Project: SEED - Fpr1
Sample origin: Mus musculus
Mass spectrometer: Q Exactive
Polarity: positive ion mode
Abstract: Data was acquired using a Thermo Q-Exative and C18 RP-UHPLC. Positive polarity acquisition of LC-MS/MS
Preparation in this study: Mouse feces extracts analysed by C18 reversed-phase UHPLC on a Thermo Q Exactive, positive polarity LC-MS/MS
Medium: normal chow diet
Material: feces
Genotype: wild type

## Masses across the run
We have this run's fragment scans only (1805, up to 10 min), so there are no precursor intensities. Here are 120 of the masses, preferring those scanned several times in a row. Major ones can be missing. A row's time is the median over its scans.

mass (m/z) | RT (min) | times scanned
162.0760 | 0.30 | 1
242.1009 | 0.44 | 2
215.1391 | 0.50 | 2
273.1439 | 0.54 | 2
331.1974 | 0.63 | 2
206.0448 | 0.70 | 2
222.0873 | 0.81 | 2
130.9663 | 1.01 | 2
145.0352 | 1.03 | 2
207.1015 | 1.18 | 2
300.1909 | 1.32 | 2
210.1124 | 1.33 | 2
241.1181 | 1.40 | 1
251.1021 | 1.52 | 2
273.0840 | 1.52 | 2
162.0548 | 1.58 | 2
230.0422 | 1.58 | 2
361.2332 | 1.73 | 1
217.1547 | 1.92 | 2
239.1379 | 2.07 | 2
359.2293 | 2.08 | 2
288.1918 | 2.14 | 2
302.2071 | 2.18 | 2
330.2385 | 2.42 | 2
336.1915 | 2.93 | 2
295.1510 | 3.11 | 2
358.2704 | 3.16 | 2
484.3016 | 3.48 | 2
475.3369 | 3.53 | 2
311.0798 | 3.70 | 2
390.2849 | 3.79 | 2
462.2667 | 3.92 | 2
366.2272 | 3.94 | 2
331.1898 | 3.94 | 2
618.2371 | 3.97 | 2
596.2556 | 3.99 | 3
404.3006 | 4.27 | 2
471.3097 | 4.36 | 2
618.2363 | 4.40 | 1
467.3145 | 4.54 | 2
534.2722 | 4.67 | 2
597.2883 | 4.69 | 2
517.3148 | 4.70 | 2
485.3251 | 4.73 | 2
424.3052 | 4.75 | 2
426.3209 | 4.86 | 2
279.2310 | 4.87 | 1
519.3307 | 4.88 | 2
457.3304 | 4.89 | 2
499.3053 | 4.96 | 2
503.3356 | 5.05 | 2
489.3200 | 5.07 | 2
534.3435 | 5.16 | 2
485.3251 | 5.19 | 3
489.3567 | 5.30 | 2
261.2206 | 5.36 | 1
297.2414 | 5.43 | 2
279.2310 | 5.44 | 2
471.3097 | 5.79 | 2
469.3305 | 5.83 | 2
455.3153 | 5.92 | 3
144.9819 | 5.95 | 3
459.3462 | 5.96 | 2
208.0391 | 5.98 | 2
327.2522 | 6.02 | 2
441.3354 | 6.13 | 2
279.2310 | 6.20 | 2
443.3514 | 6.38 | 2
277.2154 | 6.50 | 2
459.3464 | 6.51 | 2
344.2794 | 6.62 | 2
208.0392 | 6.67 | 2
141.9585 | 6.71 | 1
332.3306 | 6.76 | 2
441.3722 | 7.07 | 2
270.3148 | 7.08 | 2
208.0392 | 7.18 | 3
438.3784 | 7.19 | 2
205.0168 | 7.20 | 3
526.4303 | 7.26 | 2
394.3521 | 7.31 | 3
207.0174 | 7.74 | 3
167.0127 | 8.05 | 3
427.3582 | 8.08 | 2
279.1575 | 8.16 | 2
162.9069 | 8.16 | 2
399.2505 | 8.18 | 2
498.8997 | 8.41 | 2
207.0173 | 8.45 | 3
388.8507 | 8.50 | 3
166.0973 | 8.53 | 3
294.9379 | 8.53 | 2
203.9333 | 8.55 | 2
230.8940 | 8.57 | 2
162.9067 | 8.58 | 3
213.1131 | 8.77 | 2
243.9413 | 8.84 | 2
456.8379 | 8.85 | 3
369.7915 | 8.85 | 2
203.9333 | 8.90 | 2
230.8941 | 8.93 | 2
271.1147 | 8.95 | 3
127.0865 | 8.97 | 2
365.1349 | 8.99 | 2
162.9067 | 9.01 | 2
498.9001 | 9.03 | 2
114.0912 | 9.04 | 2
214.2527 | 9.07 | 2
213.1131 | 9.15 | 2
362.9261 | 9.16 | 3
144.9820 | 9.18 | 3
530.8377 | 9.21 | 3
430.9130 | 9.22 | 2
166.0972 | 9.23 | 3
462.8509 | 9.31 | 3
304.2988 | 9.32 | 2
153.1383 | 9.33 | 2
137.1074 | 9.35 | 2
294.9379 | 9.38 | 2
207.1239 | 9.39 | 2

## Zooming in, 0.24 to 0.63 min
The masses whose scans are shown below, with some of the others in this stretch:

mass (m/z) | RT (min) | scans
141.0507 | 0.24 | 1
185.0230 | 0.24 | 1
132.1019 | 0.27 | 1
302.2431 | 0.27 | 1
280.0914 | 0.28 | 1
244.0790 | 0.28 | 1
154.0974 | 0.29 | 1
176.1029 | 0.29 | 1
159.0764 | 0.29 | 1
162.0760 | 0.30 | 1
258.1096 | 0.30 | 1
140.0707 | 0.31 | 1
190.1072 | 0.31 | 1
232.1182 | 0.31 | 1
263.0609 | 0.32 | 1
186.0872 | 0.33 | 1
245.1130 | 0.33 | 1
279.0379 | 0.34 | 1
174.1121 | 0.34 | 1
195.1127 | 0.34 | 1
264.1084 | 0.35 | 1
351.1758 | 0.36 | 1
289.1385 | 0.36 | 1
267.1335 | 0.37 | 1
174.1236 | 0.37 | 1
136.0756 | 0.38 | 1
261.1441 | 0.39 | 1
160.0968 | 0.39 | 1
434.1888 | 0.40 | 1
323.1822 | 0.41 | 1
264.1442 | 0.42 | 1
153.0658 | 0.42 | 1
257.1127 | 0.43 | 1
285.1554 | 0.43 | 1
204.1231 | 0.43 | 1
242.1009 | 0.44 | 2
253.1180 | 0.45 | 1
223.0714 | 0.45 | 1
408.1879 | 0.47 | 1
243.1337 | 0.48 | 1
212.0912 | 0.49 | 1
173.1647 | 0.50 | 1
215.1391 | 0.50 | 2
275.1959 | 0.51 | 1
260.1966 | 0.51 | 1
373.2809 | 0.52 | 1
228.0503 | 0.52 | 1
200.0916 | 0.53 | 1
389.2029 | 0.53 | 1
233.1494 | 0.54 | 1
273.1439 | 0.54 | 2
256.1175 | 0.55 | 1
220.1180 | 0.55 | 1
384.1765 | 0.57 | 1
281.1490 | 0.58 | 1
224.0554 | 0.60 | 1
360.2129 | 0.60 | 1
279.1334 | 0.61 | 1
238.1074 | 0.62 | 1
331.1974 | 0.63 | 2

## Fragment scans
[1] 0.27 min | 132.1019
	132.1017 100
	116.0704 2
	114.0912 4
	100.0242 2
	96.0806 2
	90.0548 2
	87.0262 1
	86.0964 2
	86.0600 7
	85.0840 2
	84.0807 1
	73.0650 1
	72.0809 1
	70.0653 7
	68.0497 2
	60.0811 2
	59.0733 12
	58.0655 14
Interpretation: Likely formula C6H13NO2 ([M+H]+, ion C6H14NO2+). (p = 0.76).
Possible structures (probability): Leucine, CC(C)CC(N)C(=O)O as [M+H]+, p=6%; Alanine betaine, CC(C(=O)[O-])[N+](C)(C)C as [M+H]+, p=4%; 2-hydroxy-4,4-dimethylmorpholin-4-ium, C[N+]1(C)CCOC(O)C1 as [M]+, p=3%; something else, p=87%
Peaks: 132.1017 C6H14NO2+ precursor; 116.0704 C5H10NO2+ (loss of CH4); 114.0912 C6H12NO+ (loss of H2O); 96.0806 C6H10N+ (loss of 2 H2O); 90.0548 C3H8NO2+ (loss of C3H6); 86.0964 C5H12N+ (loss of CH2O2); 86.0600 C4H8NO+ (loss of C2H6O); 84.0807 C5H10N+ (loss of CH4O2); 73.0650 C4H9O+ (loss of C2H5NO); 72.0809 C4H10N+ (loss of C2H4O2); 70.0653 C4H8N+ (loss of C2H6O2); 68.0497 C4H6N+; 60.0811 C3H10N+ (loss of C3H4O2); 58.0655 C3H8N+ (loss of C3H6O2)

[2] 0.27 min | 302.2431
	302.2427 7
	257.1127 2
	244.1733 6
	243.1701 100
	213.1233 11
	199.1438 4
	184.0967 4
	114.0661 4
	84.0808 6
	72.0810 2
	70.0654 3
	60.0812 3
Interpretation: Tentative composition C15H32N3O3+. (p = 0.64).
Peaks: 302.2427 C15H32N3O3+ precursor; 243.1701 C12H23N2O3+ (loss of C3H9N); 114.0661 C4H8N3O+; 84.0808 C5H10N+

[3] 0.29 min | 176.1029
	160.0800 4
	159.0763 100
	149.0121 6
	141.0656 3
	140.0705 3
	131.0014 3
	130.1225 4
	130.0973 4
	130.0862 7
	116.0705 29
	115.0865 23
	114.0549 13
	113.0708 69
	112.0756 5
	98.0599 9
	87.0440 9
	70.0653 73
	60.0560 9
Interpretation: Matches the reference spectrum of Citrulline. Formula C6H13N3O3, ion [M+H]+, structure NC(=O)NCCCC(N)C(=O)O.
Peaks: 159.0763 C6H11N2O3+ (loss of NH3); 141.0656 C6H9N2O2+ (loss of H2O + NH3); 130.0973 C5H12N3O+ (loss of CH2O2); 116.0705 C5H10NO2+ (*CCCC(N)C(=O)O); 115.0865 C5H11N2O+ (loss of CH3NO2); 114.0549 C5H8NO2+ (loss of CH6N2O); 113.0708 C5H9N2O+ (loss of CH5NO2); 70.0653 C4H8N+

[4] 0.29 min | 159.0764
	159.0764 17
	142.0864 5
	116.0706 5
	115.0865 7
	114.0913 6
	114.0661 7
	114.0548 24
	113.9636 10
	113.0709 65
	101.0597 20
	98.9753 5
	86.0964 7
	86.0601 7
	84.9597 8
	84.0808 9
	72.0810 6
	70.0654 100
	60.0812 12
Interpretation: Appears at about the same time as scan 3, and together they fit one molecule, C6H13N3O3, as [M+H]+ there and [M+H-NH3]+ here. That would make the ion C6H11N2O3+.
Peaks: 159.0764 C6H11N2O3+ precursor; 116.0706 C5H10NO2+ (loss of HNCO); 115.0865 C5H11N2O+ (loss of CO2); 114.0548 C5H8NO2+ (loss of CH3NO); 113.0709 C5H9N2O+ (loss of CH2O2); 101.0597 C5H9O2+ (loss of CH2N2O); 86.0601 C4H8NO+ (loss of C2H3NO2); 84.0808 C5H10N+ (loss of CHNO3); 72.0810 C4H10N+ (loss of C2HNO3); 70.0654 C4H8N+ (loss of C2H3NO3); 60.0812 C3H10N+ (loss of C3HNO3)

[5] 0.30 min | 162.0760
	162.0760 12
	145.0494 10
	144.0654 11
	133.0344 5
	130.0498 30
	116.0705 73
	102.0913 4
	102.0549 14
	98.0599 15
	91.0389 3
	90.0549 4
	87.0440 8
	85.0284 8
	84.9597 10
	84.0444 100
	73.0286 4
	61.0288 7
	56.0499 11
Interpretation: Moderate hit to Glutamic acid gamma methyl ester, COC(=O)CCC(N)C(=O)O; C6H11NO4 as [M+H]+. The formula is firmer than the structure.
Peaks: 162.0760 C6H12NO4+ precursor; 145.0494 C6H9O4+ (loss of NH3); 144.0654 C6H10NO3+ (loss of H2O); 130.0498 C5H8NO3+ (loss of CH4O); 116.0705 C5H10NO2+ (loss of CH2O2); 102.0549 C4H8NO2+ (loss of C2H4O2); 98.0599 C5H8NO+ (loss of CH2O2 + H2O); 85.0284 C4H5O2+ (loss of C2H7NO2); 84.0444 C4H6NO+ (loss of C2H6O3); 56.0499 C3H6N+

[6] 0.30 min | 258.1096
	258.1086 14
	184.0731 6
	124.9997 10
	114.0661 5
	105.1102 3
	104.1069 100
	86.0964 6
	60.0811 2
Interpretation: [M]+ of Glycero-3-phosphocholine (C8H21NO6P); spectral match. C[N+](C)(C)CCOP(=O)(O)OCC(O)CO Regioisomers cannot be ruled out by MS2.
Peaks: 258.1086 C8H21NO6P+ precursor; 184.0731 C5H15NO4P+ (loss of C3H6O2); 124.9997 C2H6O4P+; 104.1069 C5H14NO+; 86.0964 C5H12N+; 60.0811 C3H10N+

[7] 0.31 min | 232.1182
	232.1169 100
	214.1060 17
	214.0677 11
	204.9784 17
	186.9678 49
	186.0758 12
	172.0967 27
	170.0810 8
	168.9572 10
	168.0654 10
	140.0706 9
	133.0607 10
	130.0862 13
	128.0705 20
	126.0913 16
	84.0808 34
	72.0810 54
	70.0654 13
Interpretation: Likely formula C10H17NO5 ([M+H]+, ion C10H18NO5+). (p = 0.81). Likely class: Carboxylic acids and derivatives.
Peaks: 232.1169 C10H18NO5+ precursor; 186.0758 C8H12NO4+ (loss of C2H6O); 172.0967 C8H14NO3+ (loss of C2H4O2); 170.0810 C8H12NO3+ (loss of C2H6O2); 168.0654 C8H10NO3+; 140.0706 C7H10NO2+ (loss of C3H8O3); 130.0862 C6H12NO2+; 128.0705 C6H10NO2+; 126.0913 C7H12NO+; 84.0808 C5H10N+; 72.0810 C4H10N+; 70.0654 C4H8N+

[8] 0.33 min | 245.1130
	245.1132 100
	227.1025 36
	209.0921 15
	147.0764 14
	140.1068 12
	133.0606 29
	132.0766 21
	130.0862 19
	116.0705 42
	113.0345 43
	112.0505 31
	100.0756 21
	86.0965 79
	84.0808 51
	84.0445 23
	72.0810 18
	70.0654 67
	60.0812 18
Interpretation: Likely formula C10H16N2O5 ([M+H]+, ion C10H17N2O5+). (p = 0.86). Likely class: Carboxylic acids and derivatives.
Possible structures for C10H16N2O5 [M+H]+ (probability): Prolylglutamic acid, O=C(O)CCC(NC(=O)C1CCCN1)C(=O)O, p=11%; Glu-Pro, NC(CCC(=O)O)C(=O)N1CCCC1C(=O)O, p=6%; something else, p=83%
Peaks: 245.1132 C10H17N2O5+ precursor; 227.1025 C10H15N2O4+ (loss of H2O); 209.0921 C10H13N2O3+ (loss of 2 H2O); 147.0764 C5H11N2O3+ (loss of C5H6O2); 140.1068 C8H14NO+; 133.0606 C4H9N2O3+; 130.0862 C6H12NO2+; 116.0705 C5H10NO2+; 113.0345 C4H5N2O2+; 100.0756 C5H10NO+; 86.0965 C5H12N+; 84.0808 C5H10N+; 84.0445 C4H6NO+; 72.0810 C4H10N+; 70.0654 C4H8N+; 60.0812 C3H10N+

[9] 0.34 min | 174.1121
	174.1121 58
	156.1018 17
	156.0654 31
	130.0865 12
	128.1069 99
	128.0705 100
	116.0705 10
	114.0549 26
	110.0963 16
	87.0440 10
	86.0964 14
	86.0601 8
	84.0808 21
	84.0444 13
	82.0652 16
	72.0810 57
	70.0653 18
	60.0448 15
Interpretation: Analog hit: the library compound | CCC=CC(=O)NC(C(=O)O)C(C)C | [M+H]+ | delta -26.0157 | -C2H2. Ion C8H16NO3+, neutral C8H15NO3. The scaffold is a hypothesis.
Peaks: 174.1121 C8H16NO3+ precursor; 156.1018 C8H14NO2+ (loss of H2O); 130.0865 C6H12NO2+ (loss of C2H4O); 128.1069 C7H14NO+ (loss of CH2O2); 128.0705 C6H10NO2+ (loss of C2H6O); 116.0705 C5H10NO2+ (loss of C3H6O); 114.0549 C5H8NO2+ (loss of C3H8O); 86.0964 C5H12N+ (loss of C3H4O3); 86.0601 C4H8NO+ (loss of C4H8O2); 84.0808 C5H10N+ (loss of C3H6O3); 84.0444 C4H6NO+ (loss of C4H10O2); 82.0652 C5H8N+ (loss of C3H8O3); 72.0810 C4H10N+; 70.0653 C4H8N+; 60.0448 C2H6NO+

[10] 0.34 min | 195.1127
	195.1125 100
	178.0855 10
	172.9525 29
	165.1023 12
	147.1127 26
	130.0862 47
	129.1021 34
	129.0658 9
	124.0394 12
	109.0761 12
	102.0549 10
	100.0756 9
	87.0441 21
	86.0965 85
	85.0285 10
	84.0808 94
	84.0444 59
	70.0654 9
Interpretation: Likely formula C10H14N2O2 ([M+H]+, ion C10H15N2O2+). (p = 0.79).
Peaks: 195.1125 C10H15N2O2+ precursor; 178.0855 C10H12NO2+ (loss of NH3); 165.1023 C9H13N2O+ (loss of CH2O); 130.0862 C6H12NO2+ (loss of C4H3N); 129.1021 C6H13N2O+ (loss of C4H2O); 129.0658 C5H9N2O2+ (loss of C5H6); 124.0394 C6H6NO2+ (loss of C4H9N); 109.0761 C6H9N2+ (loss of C4H6O2); 102.0549 C4H8NO2+ (loss of C6H7N); 100.0756 C5H10NO+ (loss of C5H5NO); 87.0441 C4H7O2+; 86.0965 C5H12N+; 85.0285 C4H5O2+; 84.0808 C5H10N+; 84.0444 C4H6NO+; 70.0654 C4H8N+

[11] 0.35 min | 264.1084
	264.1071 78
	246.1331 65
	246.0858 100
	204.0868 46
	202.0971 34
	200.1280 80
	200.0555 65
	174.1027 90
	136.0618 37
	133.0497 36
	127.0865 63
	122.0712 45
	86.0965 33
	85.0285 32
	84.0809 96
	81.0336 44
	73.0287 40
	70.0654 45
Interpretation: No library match. No confident formula. Mass differences fit C2H4O2 to 204.0868. Small ions: 127.0865 C6H11N2O+, 122.0712 C6H8N3+, 86.0965 C5H12N+, 85.0285 C4H5O2+, 84.0809 C5H10N+, 81.0336 C5H5O+, 73.0287 C3H5O2+, 70.0654 C4H8N+.

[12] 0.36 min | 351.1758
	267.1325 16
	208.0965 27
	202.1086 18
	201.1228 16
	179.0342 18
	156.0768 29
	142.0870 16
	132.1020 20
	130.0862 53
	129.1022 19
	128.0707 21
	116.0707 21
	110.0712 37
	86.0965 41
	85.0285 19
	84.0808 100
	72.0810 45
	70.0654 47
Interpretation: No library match. Ranked ion formulas (unconfirmed): C14H27N2O8+, score 0.45. Small ions: 142.0870 C7H12NO2+, 132.1020 C6H14NO2+, 130.0862 C6H12NO2+, 129.1022 C6H13N2O+, 128.0707 C6H10NO2+, 116.0707 C5H10NO2+, 110.0712 C5H8N3+, 86.0965 C5H12N+, 85.0285 C4H5O2+, 84.0808 C5H10N+, 72.0810 C4H10N+, 70.0654 C4H8N+.

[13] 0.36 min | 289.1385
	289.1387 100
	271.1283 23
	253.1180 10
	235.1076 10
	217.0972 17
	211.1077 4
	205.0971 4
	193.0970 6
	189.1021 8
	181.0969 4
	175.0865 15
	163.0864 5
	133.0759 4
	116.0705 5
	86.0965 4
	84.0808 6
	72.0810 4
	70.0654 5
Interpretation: Likely formula C12H20N2O6 ([M+H]+, ion C12H21N2O6+). (p = 1.00).
Possible structures for C12H20N2O6 [M+H]+ (probability): 4-[6-(2,3,4-trihydroxybutyl)pyrazin-2-yl]butane-1,2,3-triol, OCC(O)C(O)Cc1cncc(CC(O)C(O)CO)n1, p=9%; 4-[5-(2,3,4-trihydroxybutyl)pyrazin-2-yl]butane-1,2,3-triol, OCC(O)C(O)Cc1cnc(CC(O)C(O)CO)cn1 (in silico), p=8%; 1-[5-(3,4-dihydroxybutyl)pyrazin-2-yl]butane-1,2,3,4-tetrol, OCC(O)CCc1cnc(C(O)C(O)C(O)CO)cn1, p=4%; something else, p=79%
Peaks: 289.1387 C12H21N2O6+ precursor; 271.1283 C12H19N2O5+ (loss of H2O); 253.1180 C12H17N2O4+ (loss of 2 H2O); 235.1076 C12H15N2O3+ (loss of 3 H2O); 217.0972 C12H13N2O2+; 211.1077 C10H15N2O3+ (loss of C2H6O3); 205.0971 C11H13N2O2+; 193.0970 C10H13N2O2+; 189.1021 C11H13N2O+; 181.0969 C9H13N2O2+; 175.0865 C10H11N2O+; 163.0864 C9H11N2O+; 133.0759 C8H9N2+; 116.0705 C5H10NO2+; 86.0965 C5H12N+; 84.0808 C5H10N+; 72.0810 C4H10N+; 70.0654 C4H8N+

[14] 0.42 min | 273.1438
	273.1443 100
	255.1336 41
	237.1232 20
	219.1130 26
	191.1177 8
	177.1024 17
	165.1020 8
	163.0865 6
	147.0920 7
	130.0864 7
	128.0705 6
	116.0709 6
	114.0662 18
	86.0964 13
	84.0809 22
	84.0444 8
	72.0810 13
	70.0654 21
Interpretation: Likely formula C12H20N2O5 ([M+H]+, ion C12H21N2O5+). (p = 0.98).
Peaks: 273.1443 C12H21N2O5+ precursor; 255.1336 C12H19N2O4+ (loss of H2O); 237.1232 C12H17N2O3+ (loss of 2 H2O); 219.1130 C12H15N2O2+ (loss of 3 H2O); 191.1177 C11H15N2O+; 177.1024 C10H13N2O+; 165.1020 C9H13N2O+; 163.0865 C9H11N2O+; 147.0920 C9H11N2+; 130.0864 C6H12NO2+; 128.0705 C6H10NO2+; 116.0709 C5H10NO2+; 86.0964 C5H12N+; 84.0809 C5H10N+; 84.0444 C4H6NO+; 72.0810 C4H10N+; 70.0654 C4H8N+

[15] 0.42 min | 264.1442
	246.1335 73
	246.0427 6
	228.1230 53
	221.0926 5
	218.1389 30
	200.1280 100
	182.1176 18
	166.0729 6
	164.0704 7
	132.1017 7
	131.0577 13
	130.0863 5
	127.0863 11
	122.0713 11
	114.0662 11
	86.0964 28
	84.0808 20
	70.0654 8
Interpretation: Likely formula C11H21NO6 ([M+H]+, ion C11H22NO6+). (p = 0.95).
Possible structures for C11H21NO6 [M+H]+ (probability): CC(C)CC(NCC(=O)C(O)C(O)CO)C(=O)O, p=42%; CC(C)CC(NCC1(O)OCC(O)C1O)C(=O)O (in silico), p=6%; CCC(C)C(NCC(=O)C(O)C(O)CO)C(=O)O, p=4%; something else, p=48%
Peaks: 246.1335 C11H20NO5+ (loss of H2O); 228.1230 C11H18NO4+ (loss of 2 H2O); 218.1389 C10H20NO4+ (loss of CH2O2); 200.1280 C10H18NO3+ (loss of CH2O2 + H2O); 182.1176 C10H16NO2+; 164.0704 C9H10NO2+; 132.1017 C6H14NO2+; 130.0863 C6H12NO2+; 86.0964 C5H12N+; 84.0808 C5H10N+; 70.0654 C4H8N+

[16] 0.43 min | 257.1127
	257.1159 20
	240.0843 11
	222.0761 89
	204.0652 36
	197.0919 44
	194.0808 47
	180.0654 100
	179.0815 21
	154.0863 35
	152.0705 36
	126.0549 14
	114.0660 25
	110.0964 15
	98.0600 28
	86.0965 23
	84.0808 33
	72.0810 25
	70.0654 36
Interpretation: Tentative composition C11H17N2O5+. (p = 0.67).
Possible structures for C11H16N2O5 [M+H]+ (probability): NC(=O)CCC(NCc1ccc(CO)o1)C(=O)O, p=10%; something else, p=90%
Peaks: 257.1159 C11H17N2O5+ precursor; 222.0761 C11H12NO4+ (loss of H2O + NH3); 204.0652 C11H10NO3+ (loss of 2 H2O + NH3); 197.0919 C9H13N2O3+ (loss of C2H4O2); 194.0808 C10H12NO3+ (loss of CH5NO2); 180.0654 C9H10NO3+ (loss of C2H7NO2); 179.0815 C9H11N2O2+ (loss of C2H6O3); 154.0863 C8H12NO2+; 152.0705 C8H10NO2+; 126.0549 C6H8NO2+; 110.0964 C7H12N+; 98.0600 C5H8NO+; 86.0965 C5H12N+; 84.0808 C5H10N+; 72.0810 C4H10N+; 70.0654 C4H8N+

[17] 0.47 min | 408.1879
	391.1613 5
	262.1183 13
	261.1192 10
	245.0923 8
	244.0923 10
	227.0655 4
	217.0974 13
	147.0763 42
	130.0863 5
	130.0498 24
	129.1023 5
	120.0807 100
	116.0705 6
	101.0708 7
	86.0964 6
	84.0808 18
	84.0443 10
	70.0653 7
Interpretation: Likely Phe-Asn-Gln, NC(=O)CCC(NC(=O)C(CC(N)=O)NC(=O)C(N)Cc1ccccc1)C(=O)O or a close isomer (C18H25N5O6, [M+H]+). (p = 0.76).
Peaks: 391.1613 C18H23N4O6+ (loss of NH3); 262.1183 C13H16N3O3+; 261.1192 C9H17N4O5+; 245.0923 C13H13N2O3+; 244.0923 C9H14N3O5+; 227.0655 C9H11N2O5+; 217.0974 C12H13N2O2+; 147.0763 C5H11N2O3+; 130.0863 C6H12NO2+; 130.0498 C5H8NO3+; 129.1023 C6H13N2O+; 120.0807 C8H10N+; 116.0705 C5H10NO2+; 101.0708 C4H9N2O+; 86.0964 C5H12N+; 84.0808 C5H10N+; 84.0443 C4H6NO+; 70.0653 C4H8N+

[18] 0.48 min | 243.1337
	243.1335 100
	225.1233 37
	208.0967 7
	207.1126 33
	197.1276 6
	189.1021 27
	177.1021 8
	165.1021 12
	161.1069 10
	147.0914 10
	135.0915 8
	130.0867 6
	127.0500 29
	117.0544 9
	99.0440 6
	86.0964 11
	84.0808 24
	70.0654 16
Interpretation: Composition C11H19N2O4+; not identified further. (p = 0.96).
Peaks: 243.1335 C11H19N2O4+ precursor; 225.1233 C11H17N2O3+ (loss of H2O); 208.0967 C11H14NO3+ (loss of H2O + NH3); 207.1126 C11H15N2O2+ (loss of 2 H2O); 197.1276 C10H17N2O2+ (loss of CH2O2); 189.1021 C11H13N2O+ (loss of 3 H2O); 177.1021 C10H13N2O+; 165.1021 C9H13N2O+ (loss of C2H6O3); 161.1069 C10H13N2+; 147.0914 C9H11N2+; 135.0915 C8H11N2+; 130.0867 C6H12NO2+; 127.0500 C5H7N2O2+; 117.0544 C5H9O3+; 99.0440 C5H7O2+; 86.0964 C5H12N+; 84.0808 C5H10N+; 70.0654 C4H8N+

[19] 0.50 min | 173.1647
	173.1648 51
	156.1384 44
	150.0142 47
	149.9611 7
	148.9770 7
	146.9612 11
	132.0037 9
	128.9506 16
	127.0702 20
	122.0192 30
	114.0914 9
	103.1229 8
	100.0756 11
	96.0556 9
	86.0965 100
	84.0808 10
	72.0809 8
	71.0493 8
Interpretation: Likely formula C9H20N2O ([M+H]+, ion C9H21N2O+). (p = 0.94).
Peaks: 173.1648 C9H21N2O+ precursor; 156.1384 C9H18NO+ (loss of NH3); 114.0914 C6H12NO+ (loss of C3H9N); 103.1229 C5H15N2+ (loss of C4H6O); 100.0756 C5H10NO+ (loss of C4H11N); 86.0965 C5H12N+ (loss of C4H9NO); 84.0808 C5H10N+ (loss of C4H11NO); 72.0809 C4H10N+; 71.0493 C4H7O+

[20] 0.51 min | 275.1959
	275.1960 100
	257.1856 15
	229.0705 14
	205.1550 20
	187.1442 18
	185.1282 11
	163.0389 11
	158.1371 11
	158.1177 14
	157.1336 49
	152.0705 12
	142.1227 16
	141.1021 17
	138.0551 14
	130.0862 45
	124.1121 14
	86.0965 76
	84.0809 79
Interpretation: Likely formula C13H26N2O4 ([M+H]+, ion C13H27N2O4+). (p = 0.85).
Peaks: 275.1960 C13H27N2O4+ precursor; 257.1856 C13H25N2O3+ (loss of H2O); 205.1550 C9H21N2O3+ (loss of C4H6O); 187.1442 C9H19N2O2+ (loss of C4H8O2); 185.1282 C9H17N2O2+ (loss of C4H10O2); 158.1177 C8H16NO2+; 157.1336 C8H17N2O+; 142.1227 C8H16NO+; 141.1021 C7H13N2O+; 138.0551 C7H8NO2+; 130.0862 C6H12NO2+; 124.1121 C8H14N+; 86.0965 C5H12N+; 84.0809 C5H10N+

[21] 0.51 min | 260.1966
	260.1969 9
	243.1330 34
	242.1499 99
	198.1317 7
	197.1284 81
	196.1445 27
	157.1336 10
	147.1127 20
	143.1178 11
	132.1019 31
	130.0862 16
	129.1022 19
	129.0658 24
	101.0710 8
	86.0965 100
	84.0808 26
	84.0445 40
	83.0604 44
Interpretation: Likely formula C12H25N3O3 ([M+H]+, ion C12H26N3O3+). (p = 0.98).
Peaks: 260.1969 C12H26N3O3+ precursor; 197.1284 C10H17N2O2+; 196.1445 C10H18N3O+; 157.1336 C8H17N2O+; 147.1127 C6H15N2O2+; 143.1178 C7H15N2O+; 132.1019 C6H14NO2+; 130.0862 C6H12NO2+; 129.1022 C6H13N2O+; 129.0658 C5H9N2O2+; 101.0710 C4H9N2O+; 86.0965 C5H12N+; 84.0808 C5H10N+; 84.0445 C4H6NO+; 83.0604 C4H7N2+

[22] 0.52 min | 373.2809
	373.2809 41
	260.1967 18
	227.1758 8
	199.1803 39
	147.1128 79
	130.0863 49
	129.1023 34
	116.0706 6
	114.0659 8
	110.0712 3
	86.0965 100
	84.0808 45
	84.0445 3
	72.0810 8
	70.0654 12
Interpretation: Level 2: isoleucylisoleucyllysine | C18H36N4O4 | [M+H]+ | CCC(C)C(N)C(=O)NC(C(=O)NC(CCCCN)C(=O)O)C(C)CC Isomers are not excluded.
Peaks: 373.2809 C18H37N4O4+ precursor; 260.1967 C12H26N3O3+; 227.1758 C12H23N2O2+; 199.1803 C11H23N2O+; 147.1128 C6H15N2O2+; 130.0863 C6H12NO2+; 129.1023 C6H13N2O+; 116.0706 C5H10NO2+; 114.0659 C4H8N3O+; 110.0712 C5H8N3+; 86.0965 C5H12N+; 84.0808 C5H10N+; 84.0445 C4H6NO+; 72.0810 C4H10N+; 70.0654 C4H8N+

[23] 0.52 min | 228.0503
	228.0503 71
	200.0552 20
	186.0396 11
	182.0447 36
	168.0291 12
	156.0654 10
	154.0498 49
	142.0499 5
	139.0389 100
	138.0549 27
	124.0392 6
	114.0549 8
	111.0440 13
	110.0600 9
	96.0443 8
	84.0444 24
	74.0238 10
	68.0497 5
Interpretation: Composition C9H10NO6+; not identified further. (p = 0.99).
Peaks: 228.0503 C9H10NO6+ precursor; 200.0552 C8H10NO5+ (loss of CO); 186.0396 C7H8NO5+ (loss of C2H2O); 182.0447 C8H8NO4+ (loss of CH2O2); 168.0291 C7H6NO4+ (loss of C2H4O2); 156.0654 C7H10NO3+ (loss of C2O3); 154.0498 C7H8NO3+ (loss of C2H2O3); 142.0499 C6H8NO3+ (loss of C3H2O3); 139.0389 C7H7O3+ (loss of C2H3NO3); 138.0549 C7H8NO2+ (loss of C2H2O4); 124.0392 C6H6NO2+; 114.0549 C5H8NO2+; 111.0440 C6H7O2+; 110.0600 C6H8NO+; 96.0443 C5H6NO+; 84.0444 C4H6NO+; 74.0238 C2H4NO2+; 68.0497 C4H6N+

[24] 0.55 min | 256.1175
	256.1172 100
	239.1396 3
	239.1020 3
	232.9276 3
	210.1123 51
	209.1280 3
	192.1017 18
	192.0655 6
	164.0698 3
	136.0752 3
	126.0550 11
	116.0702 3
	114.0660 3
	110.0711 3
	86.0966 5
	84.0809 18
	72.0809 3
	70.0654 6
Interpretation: Composition C12H18NO5+; not identified further. Another ion of the same compound would help confirm this. (p = 0.97).
Peaks: 256.1172 C12H18NO5+ precursor; 210.1123 C11H16NO3+ (loss of CH2O2); 192.1017 C11H14NO2+ (loss of CH2O2 + H2O); 192.0655 C10H10NO3+; 164.0698 C9H10NO2+ (loss of C3H8O3); 136.0752 C8H10NO+; 126.0550 C6H8NO2+; 116.0702 C5H10NO2+; 86.0966 C5H12N+; 84.0809 C5H10N+; 72.0809 C4H10N+; 70.0654 C4H8N+

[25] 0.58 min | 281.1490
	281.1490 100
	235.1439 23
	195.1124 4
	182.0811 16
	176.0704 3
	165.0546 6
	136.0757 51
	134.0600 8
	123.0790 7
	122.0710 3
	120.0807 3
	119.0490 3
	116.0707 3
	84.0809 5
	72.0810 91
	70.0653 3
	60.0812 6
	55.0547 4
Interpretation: Level 3: C14H20N2O4 | [M+H]+ | Val-Tyr or isomer | CC(C)C(N)C(=O)NC(Cc1ccc(O)cc1)C(=O)O.
Peaks: 281.1490 C14H21N2O4+ precursor; 235.1439 C13H19N2O2+ (loss of CH2O2); 182.0811 C9H12NO3+ (loss of C5H9NO); 165.0546 C9H9O3+; 136.0757 C8H10NO+; 119.0490 C8H7O+; 72.0810 C4H10N+; 55.0547 C4H7+

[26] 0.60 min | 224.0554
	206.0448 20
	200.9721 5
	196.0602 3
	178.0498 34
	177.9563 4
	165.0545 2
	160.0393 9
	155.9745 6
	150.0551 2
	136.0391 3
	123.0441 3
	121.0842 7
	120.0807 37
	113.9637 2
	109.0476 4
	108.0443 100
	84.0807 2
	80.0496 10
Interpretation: Likely formula C10H9NO5 ([M+H]+, ion C10H10NO5+). (p = 0.73).
Possible structures for C10H9NO5 [M+H]+ (probability): O=Cc1ccc2n1C(CC(=O)O)C(=O)OC2 (in silico), p=9%; O=C1C=CC(=NC(CC(=O)O)C(=O)O)C=C1 (in silico), p=4%; something else, p=87%
Peaks: 206.0448 C10H8NO4+ (loss of H2O); 178.0498 C9H8NO3+ (loss of CH2O2); 160.0393 C9H6NO2+ (loss of CH2O2 + H2O); 108.0443 C6H6NO+; 80.0496 C5H6N+

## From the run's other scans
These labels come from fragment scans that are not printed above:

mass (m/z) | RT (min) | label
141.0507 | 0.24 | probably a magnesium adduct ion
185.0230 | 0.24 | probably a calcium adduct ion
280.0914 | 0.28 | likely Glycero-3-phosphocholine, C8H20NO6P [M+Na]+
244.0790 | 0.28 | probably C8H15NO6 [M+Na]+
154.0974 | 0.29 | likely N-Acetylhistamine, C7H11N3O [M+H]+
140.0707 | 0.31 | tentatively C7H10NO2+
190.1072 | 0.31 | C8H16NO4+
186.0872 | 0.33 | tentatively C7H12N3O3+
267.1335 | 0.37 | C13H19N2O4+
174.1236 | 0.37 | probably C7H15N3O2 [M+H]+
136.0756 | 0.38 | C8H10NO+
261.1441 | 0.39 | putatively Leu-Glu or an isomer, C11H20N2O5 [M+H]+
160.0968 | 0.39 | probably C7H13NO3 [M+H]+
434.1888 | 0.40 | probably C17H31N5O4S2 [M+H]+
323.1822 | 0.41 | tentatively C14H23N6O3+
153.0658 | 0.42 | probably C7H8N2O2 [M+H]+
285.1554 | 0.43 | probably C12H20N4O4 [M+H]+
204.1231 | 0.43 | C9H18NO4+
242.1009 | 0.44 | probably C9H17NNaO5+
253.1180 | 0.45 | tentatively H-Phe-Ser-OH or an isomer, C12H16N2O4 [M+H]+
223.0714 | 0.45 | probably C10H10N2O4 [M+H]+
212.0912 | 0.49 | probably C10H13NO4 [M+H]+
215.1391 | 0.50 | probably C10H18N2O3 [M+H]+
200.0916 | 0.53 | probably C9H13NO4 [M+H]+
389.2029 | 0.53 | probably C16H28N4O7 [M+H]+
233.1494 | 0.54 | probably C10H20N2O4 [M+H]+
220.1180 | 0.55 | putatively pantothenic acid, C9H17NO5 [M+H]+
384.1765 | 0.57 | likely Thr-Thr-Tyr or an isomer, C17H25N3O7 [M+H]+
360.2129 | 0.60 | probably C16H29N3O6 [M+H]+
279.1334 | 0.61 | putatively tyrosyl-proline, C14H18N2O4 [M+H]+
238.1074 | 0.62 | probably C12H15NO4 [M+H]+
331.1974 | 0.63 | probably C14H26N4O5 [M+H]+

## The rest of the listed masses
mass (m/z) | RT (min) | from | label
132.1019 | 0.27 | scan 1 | probably C6H13NO2 [M+H]+
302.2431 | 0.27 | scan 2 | tentatively C15H32N3O3+
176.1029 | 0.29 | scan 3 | putatively Citrulline, C6H13N3O3 [M+H]+
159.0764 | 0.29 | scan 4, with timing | probably [M+H-NH3]+ of the molecule that gives 176.1029 (putatively Citrulline)
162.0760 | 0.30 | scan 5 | tentatively Glutamic acid gamma methyl ester or an isomer, C6H11NO4 [M+H]+
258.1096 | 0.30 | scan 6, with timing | putatively Glycero-3-phosphocholine, C8H21NO6P [M]+, though it may just be [M+H]+ of the molecule that gives 280.0914 (likely Glycero-3-phosphocholine)
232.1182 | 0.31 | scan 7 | probably C10H17NO5 [M+H]+
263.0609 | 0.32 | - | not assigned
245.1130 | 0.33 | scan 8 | probably C10H16N2O5 [M+H]+
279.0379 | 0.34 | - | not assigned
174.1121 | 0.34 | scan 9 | probably C8H15NO3 [M+H]+
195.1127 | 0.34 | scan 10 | probably C10H14N2O2 [M+H]+
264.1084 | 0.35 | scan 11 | not assigned
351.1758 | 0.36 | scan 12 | not assigned
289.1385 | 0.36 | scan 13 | probably C12H20N2O6 [M+H]+
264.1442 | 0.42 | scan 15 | probably C11H21NO6 [M+H]+
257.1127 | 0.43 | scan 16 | tentatively C11H17N2O5+
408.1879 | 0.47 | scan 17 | likely Phe-Asn-Gln or an isomer, C18H25N5O6 [M+H]+
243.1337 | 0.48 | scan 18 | C11H19N2O4+
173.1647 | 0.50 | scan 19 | probably C9H20N2O [M+H]+
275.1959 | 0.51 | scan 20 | probably C13H26N2O4 [M+H]+
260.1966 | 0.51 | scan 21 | probably C12H25N3O3 [M+H]+
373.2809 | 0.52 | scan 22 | putatively isoleucylisoleucyllysine or an isomer, C18H36N4O4 [M+H]+
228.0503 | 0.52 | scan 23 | C9H10NO6+
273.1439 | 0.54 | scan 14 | probably C12H20N2O5 [M+H]+
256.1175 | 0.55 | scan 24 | probably C12H18NO5+
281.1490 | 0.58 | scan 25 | tentatively Val-Tyr or an isomer, C14H20N2O4 [M+H]+
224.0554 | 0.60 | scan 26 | probably C10H9NO5 [M+H]+

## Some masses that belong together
- At 0.29 min, 2 masses probably come from one molecule, putatively Citrulline (C6H13N3O3): 176.1029 [M+H]+ and 159.0764 [M+H-NH3]+.